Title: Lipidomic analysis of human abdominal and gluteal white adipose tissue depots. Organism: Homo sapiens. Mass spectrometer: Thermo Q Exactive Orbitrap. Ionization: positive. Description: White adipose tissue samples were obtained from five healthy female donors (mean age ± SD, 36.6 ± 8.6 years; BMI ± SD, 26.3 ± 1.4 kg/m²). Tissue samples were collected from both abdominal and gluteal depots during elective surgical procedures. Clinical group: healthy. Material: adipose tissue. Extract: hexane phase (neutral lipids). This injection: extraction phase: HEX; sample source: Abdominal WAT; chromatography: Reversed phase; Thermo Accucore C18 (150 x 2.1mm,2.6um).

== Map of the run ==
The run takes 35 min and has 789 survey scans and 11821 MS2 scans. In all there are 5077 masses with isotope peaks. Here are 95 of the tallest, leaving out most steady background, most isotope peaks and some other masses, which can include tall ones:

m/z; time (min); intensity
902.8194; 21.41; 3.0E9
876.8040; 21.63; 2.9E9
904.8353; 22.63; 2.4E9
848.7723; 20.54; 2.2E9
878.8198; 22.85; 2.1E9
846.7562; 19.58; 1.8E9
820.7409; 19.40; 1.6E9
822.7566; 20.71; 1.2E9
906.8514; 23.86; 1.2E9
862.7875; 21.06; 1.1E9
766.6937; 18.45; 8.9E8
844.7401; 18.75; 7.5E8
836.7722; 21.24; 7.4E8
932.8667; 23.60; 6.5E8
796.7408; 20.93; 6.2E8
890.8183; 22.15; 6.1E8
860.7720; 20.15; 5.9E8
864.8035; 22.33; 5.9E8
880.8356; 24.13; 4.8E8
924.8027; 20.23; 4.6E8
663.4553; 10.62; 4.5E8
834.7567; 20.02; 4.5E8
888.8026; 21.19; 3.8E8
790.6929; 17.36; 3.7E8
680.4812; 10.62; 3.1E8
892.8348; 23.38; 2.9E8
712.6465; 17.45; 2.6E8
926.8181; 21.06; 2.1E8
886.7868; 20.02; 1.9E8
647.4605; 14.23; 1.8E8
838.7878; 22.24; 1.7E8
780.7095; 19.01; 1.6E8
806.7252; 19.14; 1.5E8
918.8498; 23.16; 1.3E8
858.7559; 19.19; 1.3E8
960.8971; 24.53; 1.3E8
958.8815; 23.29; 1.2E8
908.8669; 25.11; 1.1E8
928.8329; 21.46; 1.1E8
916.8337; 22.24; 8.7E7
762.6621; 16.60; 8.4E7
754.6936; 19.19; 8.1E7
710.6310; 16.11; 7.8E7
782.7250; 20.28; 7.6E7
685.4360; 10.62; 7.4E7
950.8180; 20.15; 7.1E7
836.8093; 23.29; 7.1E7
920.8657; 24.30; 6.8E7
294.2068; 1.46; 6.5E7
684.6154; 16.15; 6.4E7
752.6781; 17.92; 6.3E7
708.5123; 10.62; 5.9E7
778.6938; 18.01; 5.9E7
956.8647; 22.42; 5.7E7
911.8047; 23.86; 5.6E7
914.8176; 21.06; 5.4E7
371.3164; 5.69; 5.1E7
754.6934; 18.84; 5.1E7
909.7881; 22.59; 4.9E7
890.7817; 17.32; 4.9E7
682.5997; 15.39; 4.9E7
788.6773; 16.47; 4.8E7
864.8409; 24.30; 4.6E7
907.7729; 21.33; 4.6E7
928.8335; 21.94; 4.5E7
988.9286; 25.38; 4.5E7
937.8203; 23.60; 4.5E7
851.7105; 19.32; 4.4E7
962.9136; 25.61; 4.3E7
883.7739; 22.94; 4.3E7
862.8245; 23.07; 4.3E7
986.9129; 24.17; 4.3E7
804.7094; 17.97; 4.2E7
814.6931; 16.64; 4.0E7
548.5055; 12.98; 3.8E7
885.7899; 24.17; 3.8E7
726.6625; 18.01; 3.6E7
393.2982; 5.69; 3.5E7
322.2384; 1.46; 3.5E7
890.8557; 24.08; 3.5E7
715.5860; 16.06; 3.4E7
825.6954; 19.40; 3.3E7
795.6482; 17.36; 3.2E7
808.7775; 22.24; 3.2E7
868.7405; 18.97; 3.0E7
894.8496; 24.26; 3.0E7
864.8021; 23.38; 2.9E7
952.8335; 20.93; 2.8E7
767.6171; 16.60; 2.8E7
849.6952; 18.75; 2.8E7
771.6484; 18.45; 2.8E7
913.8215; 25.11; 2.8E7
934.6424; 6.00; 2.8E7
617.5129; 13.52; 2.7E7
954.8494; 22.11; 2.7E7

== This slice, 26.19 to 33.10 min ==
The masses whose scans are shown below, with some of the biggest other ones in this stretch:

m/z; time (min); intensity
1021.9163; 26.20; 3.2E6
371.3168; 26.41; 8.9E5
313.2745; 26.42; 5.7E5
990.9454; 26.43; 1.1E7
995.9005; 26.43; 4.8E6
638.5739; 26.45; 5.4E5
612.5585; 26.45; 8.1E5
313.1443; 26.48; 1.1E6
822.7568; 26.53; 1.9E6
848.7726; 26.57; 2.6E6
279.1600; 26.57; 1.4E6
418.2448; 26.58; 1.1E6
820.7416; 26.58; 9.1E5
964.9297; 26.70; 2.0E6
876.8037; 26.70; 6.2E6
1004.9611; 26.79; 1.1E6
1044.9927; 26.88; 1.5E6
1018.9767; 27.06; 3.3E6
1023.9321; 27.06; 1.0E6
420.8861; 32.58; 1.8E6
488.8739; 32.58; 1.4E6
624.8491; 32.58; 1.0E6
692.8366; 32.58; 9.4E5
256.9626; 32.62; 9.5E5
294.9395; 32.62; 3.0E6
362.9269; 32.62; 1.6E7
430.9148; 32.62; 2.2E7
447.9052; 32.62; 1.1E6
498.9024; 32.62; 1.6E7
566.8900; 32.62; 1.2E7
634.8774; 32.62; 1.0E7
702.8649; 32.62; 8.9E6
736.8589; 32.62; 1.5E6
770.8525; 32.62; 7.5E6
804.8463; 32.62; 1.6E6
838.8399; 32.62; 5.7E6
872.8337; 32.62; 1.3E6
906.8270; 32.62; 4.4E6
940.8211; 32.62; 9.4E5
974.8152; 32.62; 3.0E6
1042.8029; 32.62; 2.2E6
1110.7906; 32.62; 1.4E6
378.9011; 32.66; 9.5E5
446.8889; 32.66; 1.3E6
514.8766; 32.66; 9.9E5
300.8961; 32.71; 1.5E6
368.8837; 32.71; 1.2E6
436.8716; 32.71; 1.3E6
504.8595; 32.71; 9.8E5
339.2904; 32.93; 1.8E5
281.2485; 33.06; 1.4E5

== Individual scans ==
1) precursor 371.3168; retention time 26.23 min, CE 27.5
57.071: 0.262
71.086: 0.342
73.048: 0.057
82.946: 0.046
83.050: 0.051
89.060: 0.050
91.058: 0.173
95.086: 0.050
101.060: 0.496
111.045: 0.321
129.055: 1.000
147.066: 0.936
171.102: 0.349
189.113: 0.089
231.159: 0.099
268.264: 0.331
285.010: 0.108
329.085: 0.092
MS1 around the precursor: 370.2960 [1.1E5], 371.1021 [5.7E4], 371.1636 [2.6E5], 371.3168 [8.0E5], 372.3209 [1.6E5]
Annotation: C22H42O4, [M+H]+: Di(2-ethylhexyl) adipate or an isomer (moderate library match). CCCCC(CC)COC(=O)CCCCC(=O)OCC(CC)CCCC.
Fragment ions: 57.071: C4H9+; 71.086: C5H11+; 101.060: C5H9O2+; 111.045: C6H7O2+; 129.055: C6H9O3+; 147.066: C6H11O4+

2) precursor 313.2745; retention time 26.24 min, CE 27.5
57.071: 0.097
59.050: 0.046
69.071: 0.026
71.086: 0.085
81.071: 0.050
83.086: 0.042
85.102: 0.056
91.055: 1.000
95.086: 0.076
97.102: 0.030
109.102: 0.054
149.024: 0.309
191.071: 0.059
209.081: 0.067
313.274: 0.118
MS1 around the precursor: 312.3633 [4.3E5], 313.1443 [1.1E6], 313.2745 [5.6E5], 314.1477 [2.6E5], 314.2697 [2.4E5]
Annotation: Composition C19H37O3+; not identified further. Possibly formed in the source. (p = 1.00).
Fragment ions: 57.071: C4H9+; 59.050: C3H7O+; 71.086: C5H11+; 81.071: C6H9+; 83.086: C6H11+; 85.102: C6H13+; 91.055: C7H7+; 95.086: C7H11+; 109.102: C8H13+; 313.274: C19H37O3+ precursor

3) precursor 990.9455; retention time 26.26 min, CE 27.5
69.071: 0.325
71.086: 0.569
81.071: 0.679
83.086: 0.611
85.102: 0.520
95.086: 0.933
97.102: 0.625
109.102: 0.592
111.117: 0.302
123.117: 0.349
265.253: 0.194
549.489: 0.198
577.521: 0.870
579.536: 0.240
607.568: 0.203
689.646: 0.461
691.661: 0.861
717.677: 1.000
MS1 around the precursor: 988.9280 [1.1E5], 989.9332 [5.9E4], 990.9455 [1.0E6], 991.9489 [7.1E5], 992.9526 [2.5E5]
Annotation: triacylglycerol; TG 60:1; C63H120O6; [M+NH4]+. Only the total of carbons and double bonds is known.
Fragment ions: 69.071: C5H9+; 71.086: C5H11+; 81.071: C6H9+; 83.086: C6H11+; 85.102: C6H13+; 95.086: C7H11+; 97.102: C7H13+; 109.102: C8H13+; 111.117: C8H15+; 265.253: C18H33O+; 549.489: C35H65O4+; 577.521: C37H69O4+; 579.536: C37H71O4+; 607.568: C39H75O4+; 689.646: C45H85O4+; 691.661: C45H87O4+; 717.677: C47H89O4+

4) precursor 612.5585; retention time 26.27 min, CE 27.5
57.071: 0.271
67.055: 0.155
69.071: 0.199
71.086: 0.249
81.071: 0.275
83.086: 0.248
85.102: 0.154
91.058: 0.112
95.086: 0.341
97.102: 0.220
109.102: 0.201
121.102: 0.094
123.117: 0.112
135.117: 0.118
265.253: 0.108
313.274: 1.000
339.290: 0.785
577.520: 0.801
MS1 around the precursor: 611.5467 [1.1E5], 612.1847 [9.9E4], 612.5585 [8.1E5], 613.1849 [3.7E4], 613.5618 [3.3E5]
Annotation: diacylglycerol; DG 16:0_18:1; C37H70O5; [M+NH4]+.
Fragment ions: 57.071: C4H9+; 67.055: C5H7+; 69.071: C5H9+; 71.086: C5H11+; 81.071: C6H9+; 83.086: C6H11+; 85.102: C6H13+; 95.086: C7H11+; 97.102: C7H13+; 109.102: C8H13+; 265.253: C18H33O+; 313.274: C19H37O3+; 339.290: C21H39O3+; 577.520: C37H69O4+ loss of H2O + NH3

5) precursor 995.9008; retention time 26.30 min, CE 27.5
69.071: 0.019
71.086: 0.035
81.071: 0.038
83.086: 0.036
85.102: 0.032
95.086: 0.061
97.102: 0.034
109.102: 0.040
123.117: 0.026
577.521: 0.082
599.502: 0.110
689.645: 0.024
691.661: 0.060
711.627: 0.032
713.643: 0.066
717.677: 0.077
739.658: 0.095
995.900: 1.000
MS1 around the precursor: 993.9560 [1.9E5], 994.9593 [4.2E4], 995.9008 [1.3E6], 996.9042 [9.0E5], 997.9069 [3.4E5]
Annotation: Comes out with scan 3, and together they fit one molecule, C63H120O6, as [M+NH4]+ there and [M+Na]+ here. The ion is then C63H120NaO6+.
Fragment ions: 69.071: C5H9+; 71.086: C5H11+; 81.071: C6H9+; 83.086: C6H11+; 85.102: C6H13+; 95.086: C7H11+; 97.102: C7H13+; 109.102: C8H13+; 599.502: C37H68NaO4+; 689.645: C43H86NaO4+; 691.661: C43H88NaO4+; 995.900: C63H120NaO6+ precursor

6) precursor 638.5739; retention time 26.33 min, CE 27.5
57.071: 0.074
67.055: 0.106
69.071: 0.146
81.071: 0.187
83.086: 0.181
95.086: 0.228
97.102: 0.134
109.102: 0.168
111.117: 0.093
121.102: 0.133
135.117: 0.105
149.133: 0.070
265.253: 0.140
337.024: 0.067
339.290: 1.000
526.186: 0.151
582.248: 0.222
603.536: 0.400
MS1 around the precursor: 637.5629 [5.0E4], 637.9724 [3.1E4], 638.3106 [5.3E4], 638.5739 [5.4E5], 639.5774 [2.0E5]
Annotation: DG 18:1_18:1, C39H72O5, [M+NH4]+; diacylglycerol by its class-specific fragments.
Fragment ions: 57.071: C4H9+; 67.055: C5H7+; 69.071: C5H9+; 81.071: C6H9+; 83.086: C6H11+; 95.086: C7H11+; 97.102: C7H13+; 109.102: C8H13+; 111.117: C8H15+; 265.253: C18H33O+; 339.290: C21H39O3+; 603.536: C39H71O4+ loss of H2O + NH3

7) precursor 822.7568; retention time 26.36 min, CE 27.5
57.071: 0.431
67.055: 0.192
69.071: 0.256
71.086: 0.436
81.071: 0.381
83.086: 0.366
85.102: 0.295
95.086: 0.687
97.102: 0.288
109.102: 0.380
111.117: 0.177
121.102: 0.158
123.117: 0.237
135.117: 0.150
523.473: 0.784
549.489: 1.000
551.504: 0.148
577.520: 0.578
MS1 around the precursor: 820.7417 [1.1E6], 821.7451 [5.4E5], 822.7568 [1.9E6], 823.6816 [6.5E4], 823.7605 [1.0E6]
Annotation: [M+NH4]+ of TG 48:1, C51H96O6 (rule-based lipid annotation).
Fragment ions: 57.071: C4H9+; 67.055: C5H7+; 69.071: C5H9+; 71.086: C5H11+; 81.071: C6H9+; 83.086: C6H11+; 85.102: C6H13+; 95.086: C7H11+; 97.102: C7H13+; 109.102: C8H13+; 111.117: C8H15+; 523.473: C33H63O4+; 549.489: C35H65O4+; 577.520: C37H69O4+

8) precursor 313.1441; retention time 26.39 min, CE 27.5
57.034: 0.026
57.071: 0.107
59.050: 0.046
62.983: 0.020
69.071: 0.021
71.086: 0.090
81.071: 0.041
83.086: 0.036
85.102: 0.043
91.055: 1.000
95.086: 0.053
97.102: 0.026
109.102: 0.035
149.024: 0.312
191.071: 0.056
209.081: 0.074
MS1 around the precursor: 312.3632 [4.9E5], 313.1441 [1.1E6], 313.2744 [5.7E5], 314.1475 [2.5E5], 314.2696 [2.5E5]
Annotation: Benzyl butyl phthalate, CCCCOC(=O)c1ccccc1C(=O)OCc1ccccc1 or a close isomer (C19H20O4, [M+H]+). (p = 0.90).
Fragment ions: 57.071: C4H9+; 59.050: C3H7O+; 71.086: C5H11+; 81.071: C6H9+; 85.102: C6H13+; 91.055: C7H7+; 95.086: C7H11+; 149.024: C8H5O3+; 191.071: C11H11O3+; 209.081: C11H13O4+

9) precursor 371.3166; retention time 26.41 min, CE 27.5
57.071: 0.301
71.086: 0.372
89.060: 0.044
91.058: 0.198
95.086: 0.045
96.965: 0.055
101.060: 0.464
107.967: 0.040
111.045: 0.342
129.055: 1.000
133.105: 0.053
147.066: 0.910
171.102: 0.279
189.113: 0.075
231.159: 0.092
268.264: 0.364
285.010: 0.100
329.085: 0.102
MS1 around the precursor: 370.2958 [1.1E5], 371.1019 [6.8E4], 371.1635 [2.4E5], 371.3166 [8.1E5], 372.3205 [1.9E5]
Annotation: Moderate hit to Di(2-ethylhexyl) adipate, CCCCC(CC)COC(=O)CCCCC(=O)OCC(CC)CCCC; C22H42O4 as [M+H]+. The formula is firmer than the structure.
Fragment ions: 57.071: C4H9+; 71.086: C5H11+; 101.060: C5H9O2+; 111.045: C6H7O2+; 129.055: C6H9O3+; 147.066: C6H11O4+

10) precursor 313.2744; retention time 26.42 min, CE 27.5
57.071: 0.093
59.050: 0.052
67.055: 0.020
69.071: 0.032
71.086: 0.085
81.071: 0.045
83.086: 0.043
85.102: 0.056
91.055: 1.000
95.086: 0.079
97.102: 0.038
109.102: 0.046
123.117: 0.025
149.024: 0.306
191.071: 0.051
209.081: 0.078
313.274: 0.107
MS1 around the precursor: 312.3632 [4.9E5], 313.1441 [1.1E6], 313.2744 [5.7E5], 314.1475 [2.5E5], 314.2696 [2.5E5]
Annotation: Composition C19H37O3+; not identified further. Possibly formed in the source. (p = 1.00).
Fragment ions: 57.071: C4H9+; 59.050: C3H7O+; 71.086: C5H11+; 81.071: C6H9+; 83.086: C6H11+; 85.102: C6H13+; 91.055: C7H7+; 95.086: C7H11+; 109.102: C8H13+; 313.274: C19H37O3+ precursor

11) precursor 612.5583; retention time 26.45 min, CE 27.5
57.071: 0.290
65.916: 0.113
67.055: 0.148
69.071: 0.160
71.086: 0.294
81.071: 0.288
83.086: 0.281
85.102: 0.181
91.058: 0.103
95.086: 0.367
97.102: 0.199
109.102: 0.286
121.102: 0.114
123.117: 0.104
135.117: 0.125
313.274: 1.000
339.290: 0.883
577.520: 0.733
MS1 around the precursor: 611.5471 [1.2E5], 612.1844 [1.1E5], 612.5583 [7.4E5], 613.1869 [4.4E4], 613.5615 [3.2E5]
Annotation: Lipid: DG 16:0_18:1 (C37H70O5, [M+NH4]+). Chain lengths come from the fragments; sn-positions and double-bond positions are open.
Fragment ions: 57.071: C4H9+; 67.055: C5H7+; 69.071: C5H9+; 71.086: C5H11+; 81.071: C6H9+; 83.086: C6H11+; 85.102: C6H13+; 95.086: C7H11+; 97.102: C7H13+; 109.102: C8H13+; 313.274: C19H37O3+; 339.290: C21H39O3+; 577.520: C37H69O4+ loss of H2O + NH3

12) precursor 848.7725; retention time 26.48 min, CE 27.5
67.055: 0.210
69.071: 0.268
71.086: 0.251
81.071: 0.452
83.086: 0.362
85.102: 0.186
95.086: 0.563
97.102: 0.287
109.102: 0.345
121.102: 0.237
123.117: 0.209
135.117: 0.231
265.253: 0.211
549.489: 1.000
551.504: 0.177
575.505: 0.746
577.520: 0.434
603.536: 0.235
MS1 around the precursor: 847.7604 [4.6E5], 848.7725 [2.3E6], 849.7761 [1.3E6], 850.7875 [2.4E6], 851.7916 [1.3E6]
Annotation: Level 3: TG 50:2 | C53H98O6 | [M+NH4]+.
Fragment ions: 67.055: C5H7+; 69.071: C5H9+; 71.086: C5H11+; 81.071: C6H9+; 83.086: C6H11+; 85.102: C6H13+; 95.086: C7H11+; 97.102: C7H13+; 109.102: C8H13+; 265.253: C18H33O+; 549.489: C35H65O4+; 575.505: C37H67O4+; 577.520: C37H69O4+

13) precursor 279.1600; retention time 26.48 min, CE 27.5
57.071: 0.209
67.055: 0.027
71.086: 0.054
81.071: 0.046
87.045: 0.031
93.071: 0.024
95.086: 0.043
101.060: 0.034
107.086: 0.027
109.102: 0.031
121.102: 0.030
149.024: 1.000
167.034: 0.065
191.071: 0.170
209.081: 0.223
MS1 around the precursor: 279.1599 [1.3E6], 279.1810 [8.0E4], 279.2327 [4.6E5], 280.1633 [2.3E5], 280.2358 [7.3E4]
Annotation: C16H23O4+; most likely C16H22O4 as [M+H]+. No structure assigned. (p = 0.97). Likely class: Benzene and substituted derivatives.
Fragment ions: 57.071: C4H9+; 71.086: C5H11+; 81.071: C6H9+; 95.086: C7H11+; 149.024: C8H5O3+; 167.034: C8H7O4+; 191.071: C11H11O3+ loss of C5H12O; 209.081: C11H13O4+ loss of C5H10
Possible structures for C16H22O4 [M+H]+ (probability): 2-O-pentan-2-yl 1-O-propyl benzene-1,2-dicarboxylate, CCCOC(=O)c1ccccc1C(=O)OC(C)CCC (0.06); Dibutyl phthalate, CCCCOC(=O)c1ccccc1C(=O)OCCCC (0.04); Diisobutyl phthalate, CC(C)COC(=O)c1ccccc1C(=O)OCC(C)C (0.03); other (0.87)

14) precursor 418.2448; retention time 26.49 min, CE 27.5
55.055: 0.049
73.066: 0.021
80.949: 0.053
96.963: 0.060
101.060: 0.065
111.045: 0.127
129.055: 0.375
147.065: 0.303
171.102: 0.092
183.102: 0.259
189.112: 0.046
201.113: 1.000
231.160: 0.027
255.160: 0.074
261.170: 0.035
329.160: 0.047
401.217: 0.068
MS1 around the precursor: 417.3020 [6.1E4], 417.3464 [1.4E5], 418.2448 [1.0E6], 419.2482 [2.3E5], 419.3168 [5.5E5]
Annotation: Composition C20H36NO8+; not identified further. (p = 1.00).
Fragment ions: 55.055: C4H7+; 101.060: C5H9O2+; 111.045: C6H7O2+; 129.055: C6H9O3+; 147.065: C6H11O4+; 171.102: C9H15O3+; 183.102: C10H15O3+; 189.112: C9H17O4+; 201.113: C10H17O4+; 255.160: C14H23O4+; 329.160: C16H25O7+ loss of C4H11NO

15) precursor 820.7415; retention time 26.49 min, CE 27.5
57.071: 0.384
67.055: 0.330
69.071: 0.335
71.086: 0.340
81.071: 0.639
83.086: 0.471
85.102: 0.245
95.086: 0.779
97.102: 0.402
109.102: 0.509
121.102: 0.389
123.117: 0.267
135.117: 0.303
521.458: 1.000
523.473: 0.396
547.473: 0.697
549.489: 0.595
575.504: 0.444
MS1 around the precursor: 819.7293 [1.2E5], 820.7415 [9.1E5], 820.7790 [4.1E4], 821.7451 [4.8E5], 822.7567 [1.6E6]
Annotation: [M+NH4]+ of TG 48:2, C51H94O6 (rule-based lipid annotation).
Fragment ions: 57.071: C4H9+; 67.055: C5H7+; 69.071: C5H9+; 71.086: C5H11+; 81.071: C6H9+; 83.086: C6H11+; 85.102: C6H13+; 95.086: C7H11+; 97.102: C7H13+; 109.102: C8H13+; 521.458: C33H61O4+; 523.473: C33H63O4+; 547.473: C35H63O4+; 549.489: C35H65O4+

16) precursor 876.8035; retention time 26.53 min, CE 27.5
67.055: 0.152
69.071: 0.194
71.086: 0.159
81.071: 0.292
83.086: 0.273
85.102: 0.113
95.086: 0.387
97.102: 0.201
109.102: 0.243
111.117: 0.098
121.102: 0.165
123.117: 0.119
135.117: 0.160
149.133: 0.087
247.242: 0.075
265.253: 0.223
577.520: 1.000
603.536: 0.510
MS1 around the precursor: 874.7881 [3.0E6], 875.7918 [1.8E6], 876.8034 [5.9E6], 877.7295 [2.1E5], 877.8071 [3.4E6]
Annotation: Lipid: TG 52:2 (C55H102O6, [M+NH4]+). Only the total of carbons and double bonds is known.
Fragment ions: 67.055: C5H7+; 69.071: C5H9+; 71.086: C5H11+; 81.071: C6H9+; 83.086: C6H11+; 85.102: C6H13+; 95.086: C7H11+; 97.102: C7H13+; 109.102: C8H13+; 111.117: C8H15+; 247.242: C18H31+; 265.253: C18H33O+; 577.520: C37H69O4+

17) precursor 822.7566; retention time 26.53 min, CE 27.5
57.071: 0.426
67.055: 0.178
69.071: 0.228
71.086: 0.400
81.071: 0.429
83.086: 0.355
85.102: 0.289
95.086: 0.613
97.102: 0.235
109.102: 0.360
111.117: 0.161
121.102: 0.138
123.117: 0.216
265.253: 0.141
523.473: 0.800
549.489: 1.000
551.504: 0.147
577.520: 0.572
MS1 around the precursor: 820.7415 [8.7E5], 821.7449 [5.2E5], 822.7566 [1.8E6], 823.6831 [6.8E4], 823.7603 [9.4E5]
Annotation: Lipid: TG 48:1 (C51H96O6, [M+NH4]+).
Fragment ions: 57.071: C4H9+; 67.055: C5H7+; 69.071: C5H9+; 71.086: C5H11+; 81.071: C6H9+; 83.086: C6H11+; 85.102: C6H13+; 95.086: C7H11+; 97.102: C7H13+; 109.102: C8H13+; 111.117: C8H15+; 265.253: C18H33O+; 523.473: C33H63O4+; 549.489: C35H65O4+; 577.520: C37H69O4+

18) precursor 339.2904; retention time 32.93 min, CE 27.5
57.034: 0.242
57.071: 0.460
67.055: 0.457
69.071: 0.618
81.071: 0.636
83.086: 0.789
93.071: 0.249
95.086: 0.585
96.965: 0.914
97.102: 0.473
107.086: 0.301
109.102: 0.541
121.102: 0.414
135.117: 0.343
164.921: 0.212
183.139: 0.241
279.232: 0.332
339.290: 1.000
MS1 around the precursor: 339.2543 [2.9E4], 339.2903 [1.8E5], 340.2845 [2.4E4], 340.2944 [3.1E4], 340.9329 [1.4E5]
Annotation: Composition C21H39O3+; not identified further. Possibly formed in the source. (p = 0.93).
Fragment ions: 57.034: C3H5O+; 57.071: C4H9+; 67.055: C5H7+; 69.071: C5H9+; 81.071: C6H9+; 83.086: C6H11+; 93.071: C7H9+; 95.086: C7H11+; 97.102: C7H13+; 107.086: C8H11+; 109.102: C8H13+; 183.139: C11H19O2+; 339.290: C21H39O3+ precursor

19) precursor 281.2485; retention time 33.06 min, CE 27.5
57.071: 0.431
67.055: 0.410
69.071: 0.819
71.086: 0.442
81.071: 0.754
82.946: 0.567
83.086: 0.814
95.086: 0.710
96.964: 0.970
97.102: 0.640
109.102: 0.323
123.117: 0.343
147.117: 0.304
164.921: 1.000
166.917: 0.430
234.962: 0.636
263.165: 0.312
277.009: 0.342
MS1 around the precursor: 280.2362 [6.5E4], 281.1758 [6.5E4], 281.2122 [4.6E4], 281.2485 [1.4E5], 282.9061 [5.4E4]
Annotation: Composition C18H33O2+; not identified further. (p = 0.93) The spectrum may be mixed.
Fragment ions: 57.071: C4H9+; 67.055: C5H7+; 69.071: C5H9+; 71.086: C5H11+; 81.071: C6H9+; 83.086: C6H11+; 95.086: C7H11+; 97.102: C7H13+; 109.102: C8H13+; 147.117: C11H15+

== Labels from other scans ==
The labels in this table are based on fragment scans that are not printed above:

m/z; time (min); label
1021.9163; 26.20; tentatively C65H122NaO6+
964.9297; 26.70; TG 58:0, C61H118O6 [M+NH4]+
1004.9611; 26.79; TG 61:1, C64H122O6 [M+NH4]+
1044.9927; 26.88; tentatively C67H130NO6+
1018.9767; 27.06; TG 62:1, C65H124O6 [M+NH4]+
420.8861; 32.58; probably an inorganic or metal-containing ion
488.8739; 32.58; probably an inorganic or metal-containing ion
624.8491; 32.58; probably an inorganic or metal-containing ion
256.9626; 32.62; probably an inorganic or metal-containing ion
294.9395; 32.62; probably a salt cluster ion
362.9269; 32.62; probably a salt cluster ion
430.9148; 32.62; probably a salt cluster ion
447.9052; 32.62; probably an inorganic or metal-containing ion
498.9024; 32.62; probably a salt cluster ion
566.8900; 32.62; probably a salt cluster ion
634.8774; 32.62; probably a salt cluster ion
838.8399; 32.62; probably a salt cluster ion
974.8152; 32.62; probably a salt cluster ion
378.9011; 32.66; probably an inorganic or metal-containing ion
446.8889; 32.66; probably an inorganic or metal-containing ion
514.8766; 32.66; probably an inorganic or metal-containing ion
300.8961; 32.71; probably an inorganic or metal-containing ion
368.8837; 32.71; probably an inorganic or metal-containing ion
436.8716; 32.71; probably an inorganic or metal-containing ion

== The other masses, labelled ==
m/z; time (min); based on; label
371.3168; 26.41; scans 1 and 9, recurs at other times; tentatively Di(2-ethylhexyl) adipate or an isomer, C22H42O4 [M+H]+, usually a lab contaminant (perhaps background, or a peak's tail)
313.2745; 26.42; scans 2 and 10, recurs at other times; C19H37O3+ (perhaps background, or a peak's tail)
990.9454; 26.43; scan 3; TG 60:1, C63H120O6 [M+NH4]+
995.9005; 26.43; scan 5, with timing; probably [M+Na]+ of the molecule that gives 990.9454 (TG 60:1)
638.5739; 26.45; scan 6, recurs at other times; DG 18:1_18:1, C39H72O5 [M+NH4]+ (perhaps background, or a peak's tail)
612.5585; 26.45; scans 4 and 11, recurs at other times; DG 16:0_18:1, C37H70O5 [M+NH4]+ (perhaps background, or a peak's tail)
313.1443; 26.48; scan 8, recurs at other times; Benzyl butyl phthalate or an isomer, C19H20O4 [M+H]+, usually a lab contaminant (perhaps background, or a peak's tail)
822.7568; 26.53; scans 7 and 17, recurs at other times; TG 48:1, C51H96O6 [M+NH4]+ (perhaps background, or a peak's tail)
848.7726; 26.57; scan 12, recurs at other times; TG 50:2, C53H98O6 [M+NH4]+ (perhaps background, or a peak's tail)
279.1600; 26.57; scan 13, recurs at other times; probably C16H22O4 [M+H]+ (perhaps background, or a peak's tail)
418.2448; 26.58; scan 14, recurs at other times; C20H36NO8+ (perhaps background, or a peak's tail)
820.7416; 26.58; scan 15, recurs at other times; TG 48:2, C51H94O6 [M+NH4]+ (perhaps background, or a peak's tail)
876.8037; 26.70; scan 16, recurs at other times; TG 52:2, C55H102O6 [M+NH4]+ (perhaps background, or a peak's tail)
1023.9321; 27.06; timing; probably [M+Na]+ of the molecule that gives 1018.9767 (TG 62:1)
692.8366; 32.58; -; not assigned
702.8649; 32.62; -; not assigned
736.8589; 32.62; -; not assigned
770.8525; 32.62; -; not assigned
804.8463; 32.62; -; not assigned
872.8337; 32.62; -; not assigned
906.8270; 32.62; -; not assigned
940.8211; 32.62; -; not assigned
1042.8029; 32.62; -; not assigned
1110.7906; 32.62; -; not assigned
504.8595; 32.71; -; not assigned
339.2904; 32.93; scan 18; C21H39O3+
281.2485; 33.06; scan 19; C18H33O2+ (the spectrum may be mixed)

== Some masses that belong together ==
- At 26.43 min, 2 masses probably come from one molecule, TG 60:1 (C63H120O6): 990.9454 [M+NH4]+ and 995.9005 [M+Na]+.
- At 27.06 min, 2 masses probably come from one molecule, TG 62:1 (C65H124O6): 1018.9767 [M+NH4]+ and 1023.9321 [M+Na]+.